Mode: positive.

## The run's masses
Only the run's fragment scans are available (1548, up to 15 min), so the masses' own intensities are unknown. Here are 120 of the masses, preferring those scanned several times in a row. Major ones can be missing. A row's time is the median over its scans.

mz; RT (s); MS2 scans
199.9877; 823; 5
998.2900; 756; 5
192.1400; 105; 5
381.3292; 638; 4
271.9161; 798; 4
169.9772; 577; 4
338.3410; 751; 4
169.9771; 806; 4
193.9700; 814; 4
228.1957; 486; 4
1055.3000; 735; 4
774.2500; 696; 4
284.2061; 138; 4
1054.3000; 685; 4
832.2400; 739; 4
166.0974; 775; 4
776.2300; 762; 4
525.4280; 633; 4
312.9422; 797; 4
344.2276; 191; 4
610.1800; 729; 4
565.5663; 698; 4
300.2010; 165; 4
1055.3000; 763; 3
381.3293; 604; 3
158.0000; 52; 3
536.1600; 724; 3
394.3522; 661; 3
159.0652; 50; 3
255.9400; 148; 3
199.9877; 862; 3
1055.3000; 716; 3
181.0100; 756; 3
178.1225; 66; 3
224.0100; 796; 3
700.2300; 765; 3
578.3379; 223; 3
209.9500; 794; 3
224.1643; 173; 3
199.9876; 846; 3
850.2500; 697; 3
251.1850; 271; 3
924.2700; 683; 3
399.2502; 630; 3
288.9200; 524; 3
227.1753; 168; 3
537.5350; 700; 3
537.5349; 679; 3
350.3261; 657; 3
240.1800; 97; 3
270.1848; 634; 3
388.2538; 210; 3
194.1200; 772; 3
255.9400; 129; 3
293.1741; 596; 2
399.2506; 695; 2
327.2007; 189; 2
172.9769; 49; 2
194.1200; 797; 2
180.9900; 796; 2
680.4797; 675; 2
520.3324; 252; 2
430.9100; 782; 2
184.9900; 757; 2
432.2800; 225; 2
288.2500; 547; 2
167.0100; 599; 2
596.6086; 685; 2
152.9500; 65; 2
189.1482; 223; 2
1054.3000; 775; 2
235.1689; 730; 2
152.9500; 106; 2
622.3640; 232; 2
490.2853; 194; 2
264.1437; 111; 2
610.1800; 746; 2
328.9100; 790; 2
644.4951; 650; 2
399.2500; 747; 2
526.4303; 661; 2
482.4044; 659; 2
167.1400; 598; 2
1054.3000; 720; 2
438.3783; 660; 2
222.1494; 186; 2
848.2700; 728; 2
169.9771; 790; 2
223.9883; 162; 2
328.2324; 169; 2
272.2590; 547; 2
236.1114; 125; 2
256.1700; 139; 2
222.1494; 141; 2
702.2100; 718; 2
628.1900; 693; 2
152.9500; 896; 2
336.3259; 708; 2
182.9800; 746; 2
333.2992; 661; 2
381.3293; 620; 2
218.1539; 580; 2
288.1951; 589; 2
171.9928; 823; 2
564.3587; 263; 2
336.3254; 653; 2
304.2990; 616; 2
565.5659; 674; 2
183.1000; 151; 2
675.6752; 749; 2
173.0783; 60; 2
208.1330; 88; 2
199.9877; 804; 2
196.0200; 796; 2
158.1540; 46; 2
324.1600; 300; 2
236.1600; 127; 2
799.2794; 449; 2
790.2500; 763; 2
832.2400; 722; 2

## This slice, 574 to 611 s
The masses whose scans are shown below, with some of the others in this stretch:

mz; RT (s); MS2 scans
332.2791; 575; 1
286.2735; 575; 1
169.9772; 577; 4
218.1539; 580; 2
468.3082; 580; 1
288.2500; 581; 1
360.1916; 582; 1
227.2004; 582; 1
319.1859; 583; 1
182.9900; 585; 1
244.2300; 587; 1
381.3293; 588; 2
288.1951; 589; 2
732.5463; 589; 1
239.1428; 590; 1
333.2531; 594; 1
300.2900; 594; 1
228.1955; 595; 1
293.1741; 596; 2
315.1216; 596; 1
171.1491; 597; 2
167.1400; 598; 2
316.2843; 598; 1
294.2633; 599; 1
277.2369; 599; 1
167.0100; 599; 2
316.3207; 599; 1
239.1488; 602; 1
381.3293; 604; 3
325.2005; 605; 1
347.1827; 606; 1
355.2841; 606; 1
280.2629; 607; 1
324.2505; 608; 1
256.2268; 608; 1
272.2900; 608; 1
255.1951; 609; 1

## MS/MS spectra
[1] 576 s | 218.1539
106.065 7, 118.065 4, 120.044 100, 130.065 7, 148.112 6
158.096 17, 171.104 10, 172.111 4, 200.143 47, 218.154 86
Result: C14H20NO+; most likely C14H19NO as [M+H]+. No structure assigned.
Annotated peaks: 218.154: C14H20NO+ precursor; 200.143: C14H18N+ (H2O lost); 172.111: C12H14N+ (C2H6O lost); 158.096: C11H12N+ (C3H8O lost); 148.112: C10H14N+ (C4H6O lost); 130.065: C9H8N+ (C5H12O lost); 120.044: C7H6NO+ (C7H14 lost); 118.065: C8H8N+; 106.065: C7H8N+

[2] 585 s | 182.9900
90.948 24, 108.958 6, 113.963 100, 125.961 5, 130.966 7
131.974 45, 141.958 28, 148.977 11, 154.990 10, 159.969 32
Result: Reads as inorganic or metal-containing ion.

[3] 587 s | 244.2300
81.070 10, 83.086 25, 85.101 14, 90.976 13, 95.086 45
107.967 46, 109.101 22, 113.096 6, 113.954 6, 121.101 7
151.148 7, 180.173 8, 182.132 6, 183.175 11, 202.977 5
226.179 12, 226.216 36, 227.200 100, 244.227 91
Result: Not annotated.

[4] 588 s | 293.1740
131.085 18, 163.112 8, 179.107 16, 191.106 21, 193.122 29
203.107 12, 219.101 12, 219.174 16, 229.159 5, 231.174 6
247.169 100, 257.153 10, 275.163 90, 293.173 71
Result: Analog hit: Terrecyclic Acid | C=C1C(=O)CC2C3CCC(C(=O)O)C12CC3(C)C | [M+H]+ | delta +44.0262 | +C2H4O. So [M+H]+ of C17H24O4. The link is tentative.
Annotated peaks: 293.173: C17H25O4+ precursor; 275.163: C17H23O3+ (H2O lost); 257.153: C17H21O2+ (2 H2O lost); 247.169: C16H23O2+ (CH2O2 lost); 231.174: C16H23O+ (CH2O3 lost); 229.159: C16H21O+ (CH2O2 + H2O lost); 219.174: C15H23O+ (C2H2O3 lost); 219.101: C13H15O3+ (C4H10O lost); 191.106: C12H15O2+; 163.112: C11H15O+; 131.085: C10H11+

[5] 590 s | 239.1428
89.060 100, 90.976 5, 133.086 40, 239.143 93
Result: Low-mass fragments fit 133.086 C6H13O3+, 89.060 C4H9O2+. Tentative formulas, best first: C9H23N2O3S+, score 0.42.

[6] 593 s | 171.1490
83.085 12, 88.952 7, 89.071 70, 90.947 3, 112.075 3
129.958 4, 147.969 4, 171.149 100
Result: C9H19N2O+; most likely C9H18N2O as [M+H]+. No structure assigned.
Annotated peaks: 171.149: C9H19N2O+ precursor; 112.075: C6H10NO+ (C3H9N lost); 89.071: C3H9N2O+ (C6H10 lost); 83.085: C6H11+ (C3H8N2O lost)

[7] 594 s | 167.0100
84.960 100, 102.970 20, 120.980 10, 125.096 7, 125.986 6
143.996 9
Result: Likely calcium adduct ion: CaC3H8N2O2Na+.

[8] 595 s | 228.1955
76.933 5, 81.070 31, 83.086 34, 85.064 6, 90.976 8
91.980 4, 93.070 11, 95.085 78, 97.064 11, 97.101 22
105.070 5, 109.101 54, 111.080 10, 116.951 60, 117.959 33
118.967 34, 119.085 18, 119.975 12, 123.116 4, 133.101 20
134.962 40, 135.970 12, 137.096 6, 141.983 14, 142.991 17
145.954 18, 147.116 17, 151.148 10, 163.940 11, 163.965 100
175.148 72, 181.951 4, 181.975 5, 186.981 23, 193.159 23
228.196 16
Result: The ion is C13H26NO2+.
Annotated peaks: 228.196: C13H26NO2+ precursor; 193.159: C13H21O+ (H2O + NH3 lost); 175.148: C13H19+ (2 H2O + NH3 lost); 151.148: C11H19+ (C2H7NO2 lost); 147.116: C11H15+; 133.101: C10H13+; 123.116: C9H15+; 119.085: C9H11+; 111.080: C7H11O+; 109.101: C8H13+; 105.070: C8H9+; 97.101: C7H13+; 97.064: C6H9O+; 95.085: C7H11+; 93.070: C7H9+; 85.064: C5H9O+; 83.086: C6H11+; 81.070: C6H9+

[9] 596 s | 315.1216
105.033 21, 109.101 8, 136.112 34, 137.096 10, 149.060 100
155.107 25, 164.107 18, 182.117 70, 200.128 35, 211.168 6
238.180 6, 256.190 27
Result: [M+H]+ of C18H18O5, probably Diethylene glycol dibenzoate, O=C(OCCOCCOC(=O)c1ccccc1)c1ccccc1. Much of the strong signal is not assigned to this ion.

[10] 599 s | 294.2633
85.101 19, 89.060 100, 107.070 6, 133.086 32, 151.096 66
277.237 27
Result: C15H36NO4+; most likely C15H32O4 as [M+NH4]+. No structure assigned. Likely class: Organooxygen compounds.
Chance of each structure for C15H32O4 [M+NH4]+: 2-[2-(2-nonoxyethoxy)ethoxy]ethanol, CCCCCCCCCOCCOCCOCCO, p=45%; 2-[2-[2-(7-methyloctoxy)ethoxy]ethoxy]ethanol, CC(C)CCCCCCOCCOCCOCCO, p=4%; not listed, p=51%
Annotated peaks: 277.237: C15H33O4+ (NH3 lost); 151.096: C6H15O4+; 107.070: C4H11O3+; 85.101: C6H13+

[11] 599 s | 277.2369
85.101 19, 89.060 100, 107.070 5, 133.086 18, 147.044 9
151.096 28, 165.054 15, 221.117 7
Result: Comes out with scan 10, and the two masses fit one molecule, C15H32O4, as [M+NH4]+ there and [M+H]+ here. Tentatively 2-[2-(2-nonoxyethoxy)ethoxy]ethanol, CCCCCCCCCOCCOCCOCCO (C15H32O4, [M+H]+). Likely class: Organooxygen compounds.
Chance of each structure for C15H32O4 [M+H]+: 2-[2-(2-nonoxyethoxy)ethoxy]ethanol, CCCCCCCCCOCCOCCOCCO, p=62%; not listed, p=38%
Annotated peaks: 151.096: C6H15O4+; 107.070: C4H11O3+; 85.101: C6H13+

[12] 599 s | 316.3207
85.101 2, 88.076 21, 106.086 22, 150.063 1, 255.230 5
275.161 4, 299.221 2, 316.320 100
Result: The ion is C19H42NO2+.
Annotated peaks: 316.320: C19H42NO2+ precursor; 85.101: C6H13+

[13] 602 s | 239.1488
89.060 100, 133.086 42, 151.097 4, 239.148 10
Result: [M+H]+ of C10H22O6; probably pentaethylene glycol, OCCOCCOCCOCCOCCO or a near isomer. Likely class: Organooxygen compounds.
Chance of each structure for C10H22O6 [M+H]+: pentaethylene glycol, OCCOCCOCCOCCOCCO, p=45%; not listed, p=55%
Annotated peaks: 239.148: C10H23O6+ precursor; 151.097: C6H15O4+ (C4H8O2 lost); 133.086: C6H13O3+; 89.060: C4H9O2+

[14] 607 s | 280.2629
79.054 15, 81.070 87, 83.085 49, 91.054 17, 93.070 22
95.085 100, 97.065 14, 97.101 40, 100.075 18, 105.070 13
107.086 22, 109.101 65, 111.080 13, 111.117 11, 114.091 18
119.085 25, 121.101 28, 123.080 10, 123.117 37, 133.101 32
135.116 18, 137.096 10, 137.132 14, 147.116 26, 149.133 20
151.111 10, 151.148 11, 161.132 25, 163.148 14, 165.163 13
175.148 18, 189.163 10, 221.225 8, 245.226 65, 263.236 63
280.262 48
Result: The ion is C18H34NO+. Likely class: Fatty Acyls.
Annotated peaks: 280.262: C18H34NO+ precursor; 263.236: C18H31O+ (NH3 lost); 245.226: C18H29+ (H2O + NH3 lost); 221.225: C16H29+ (C2H5NO lost); 165.163: C12H21+; 163.148: C12H19+; 151.148: C11H19+; 151.111: C10H15O+; 149.133: C11H17+; 147.116: C11H15+; 137.132: C10H17+; 137.096: C9H13O+; 135.116: C10H15+; 133.101: C10H13+; 123.117: C9H15+; 123.080: C8H11O+; 121.101: C9H13+; 119.085: C9H11+; 114.091: C6H12NO+; 111.117: C8H15+; 111.080: C7H11O+; 109.101: C8H13+; 107.086: C8H11+; 105.070: C8H9+; 100.075: C5H10NO+; 97.101: C7H13+; 97.065: C6H9O+; 95.085: C7H11+; 93.070: C7H9+; 91.054: C7H7+; 83.085: C6H11+; 81.070: C6H9+; 79.054: C6H7+

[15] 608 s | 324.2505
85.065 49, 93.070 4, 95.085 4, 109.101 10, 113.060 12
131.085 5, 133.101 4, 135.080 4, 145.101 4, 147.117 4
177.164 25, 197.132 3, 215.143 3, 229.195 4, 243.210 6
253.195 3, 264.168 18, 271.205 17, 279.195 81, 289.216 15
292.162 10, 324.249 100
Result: Low-mass fragments fit 113.060 C6H9O2+, 109.101 C8H13+, 85.065 C5H9O+.

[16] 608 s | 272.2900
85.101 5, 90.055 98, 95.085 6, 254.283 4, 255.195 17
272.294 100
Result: No annotation.

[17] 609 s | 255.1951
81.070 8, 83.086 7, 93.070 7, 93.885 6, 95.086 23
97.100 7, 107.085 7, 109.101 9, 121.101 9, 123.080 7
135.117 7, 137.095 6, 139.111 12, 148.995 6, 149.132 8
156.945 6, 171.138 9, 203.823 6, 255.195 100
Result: The ion is C15H27O3+.
Chance of each structure for C15H26O3 [M+H]+: 6-Acetoxydihydrotheaspirane, CC(=O)OC1(C)CCCC(C)(C)C12CCC(C)O2, p=37%; Pestabacillin A, CC1CCC2C1C(C(C)C(=O)O)CCCC2(C)O, p=5%; 4-hydroxybut-2-enyl undec-10-enoate, C=CCCCCCCCCC(=O)OCC=CCO, p=3%; not listed, p=55%
Annotated peaks: 255.195: C15H27O3+ precursor; 171.138: C10H19O2+ (C5H8O lost); 149.132: C11H17+; 139.111: C9H15O+; 137.095: C9H13O+; 135.117: C10H15+; 123.080: C8H11O+; 121.101: C9H13+; 109.101: C8H13+; 107.085: C8H11+; 97.100: C7H13+; 95.086: C7H11+; 93.070: C7H9+; 83.086: C6H11+; 81.070: C6H9+

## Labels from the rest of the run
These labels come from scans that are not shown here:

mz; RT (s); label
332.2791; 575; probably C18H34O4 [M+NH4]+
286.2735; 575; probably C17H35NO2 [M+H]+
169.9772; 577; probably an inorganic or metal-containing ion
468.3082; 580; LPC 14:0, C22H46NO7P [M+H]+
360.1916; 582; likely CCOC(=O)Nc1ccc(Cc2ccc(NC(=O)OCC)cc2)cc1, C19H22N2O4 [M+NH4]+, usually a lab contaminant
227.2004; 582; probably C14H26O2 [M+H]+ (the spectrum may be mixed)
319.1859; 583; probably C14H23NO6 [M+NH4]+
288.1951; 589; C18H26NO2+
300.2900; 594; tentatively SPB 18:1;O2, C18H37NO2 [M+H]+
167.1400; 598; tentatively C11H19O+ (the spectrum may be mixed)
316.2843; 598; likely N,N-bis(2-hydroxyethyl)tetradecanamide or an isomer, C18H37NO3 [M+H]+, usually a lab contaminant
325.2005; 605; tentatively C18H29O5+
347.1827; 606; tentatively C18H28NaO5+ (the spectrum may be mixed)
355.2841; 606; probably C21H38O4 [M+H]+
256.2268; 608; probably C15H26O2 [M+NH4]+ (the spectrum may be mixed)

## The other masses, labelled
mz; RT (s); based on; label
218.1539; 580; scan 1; probably C14H19NO [M+H]+
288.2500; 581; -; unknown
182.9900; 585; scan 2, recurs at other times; probably an inorganic or metal-containing ion (perhaps background, or a peak's tail)
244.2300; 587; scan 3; unknown
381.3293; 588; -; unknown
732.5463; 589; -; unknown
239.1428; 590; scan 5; unknown
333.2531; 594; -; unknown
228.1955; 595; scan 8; C13H26NO2+
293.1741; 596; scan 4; probably C17H24O4 [M+H]+
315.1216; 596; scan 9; likely Diethylene glycol dibenzoate, C18H18O5 [M+H]+ (the spectrum may be mixed), usually a lab contaminant
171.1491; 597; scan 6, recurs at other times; probably C9H18N2O [M+H]+ (perhaps background, or a peak's tail)
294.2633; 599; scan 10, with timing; probably [M+NH4]+ of the molecule that gives 277.2369 (tentatively 2-[2-(2-nonoxyethoxy)ethoxy]ethanol), usually a lab contaminant
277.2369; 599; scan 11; tentatively 2-[2-(2-nonoxyethoxy)ethoxy]ethanol, C15H32O4 [M+H]+, usually a lab contaminant
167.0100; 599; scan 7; probably a calcium adduct ion
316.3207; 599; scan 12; C19H42NO2+
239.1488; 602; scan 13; likely pentaethylene glycol or an isomer, C10H22O6 [M+H]+, usually a lab contaminant
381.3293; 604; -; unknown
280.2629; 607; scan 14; C18H34NO+
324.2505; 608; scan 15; unknown
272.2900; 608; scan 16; unknown
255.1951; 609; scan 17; C15H27O3+

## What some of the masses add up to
- At 599 s, 2 masses probably come from one molecule, tentatively 2-[2-(2-nonoxyethoxy)ethoxy]ethanol (C15H32O4), usually a lab contaminant: 277.2369 [M+H]+ and 294.2633 [M+NH4]+.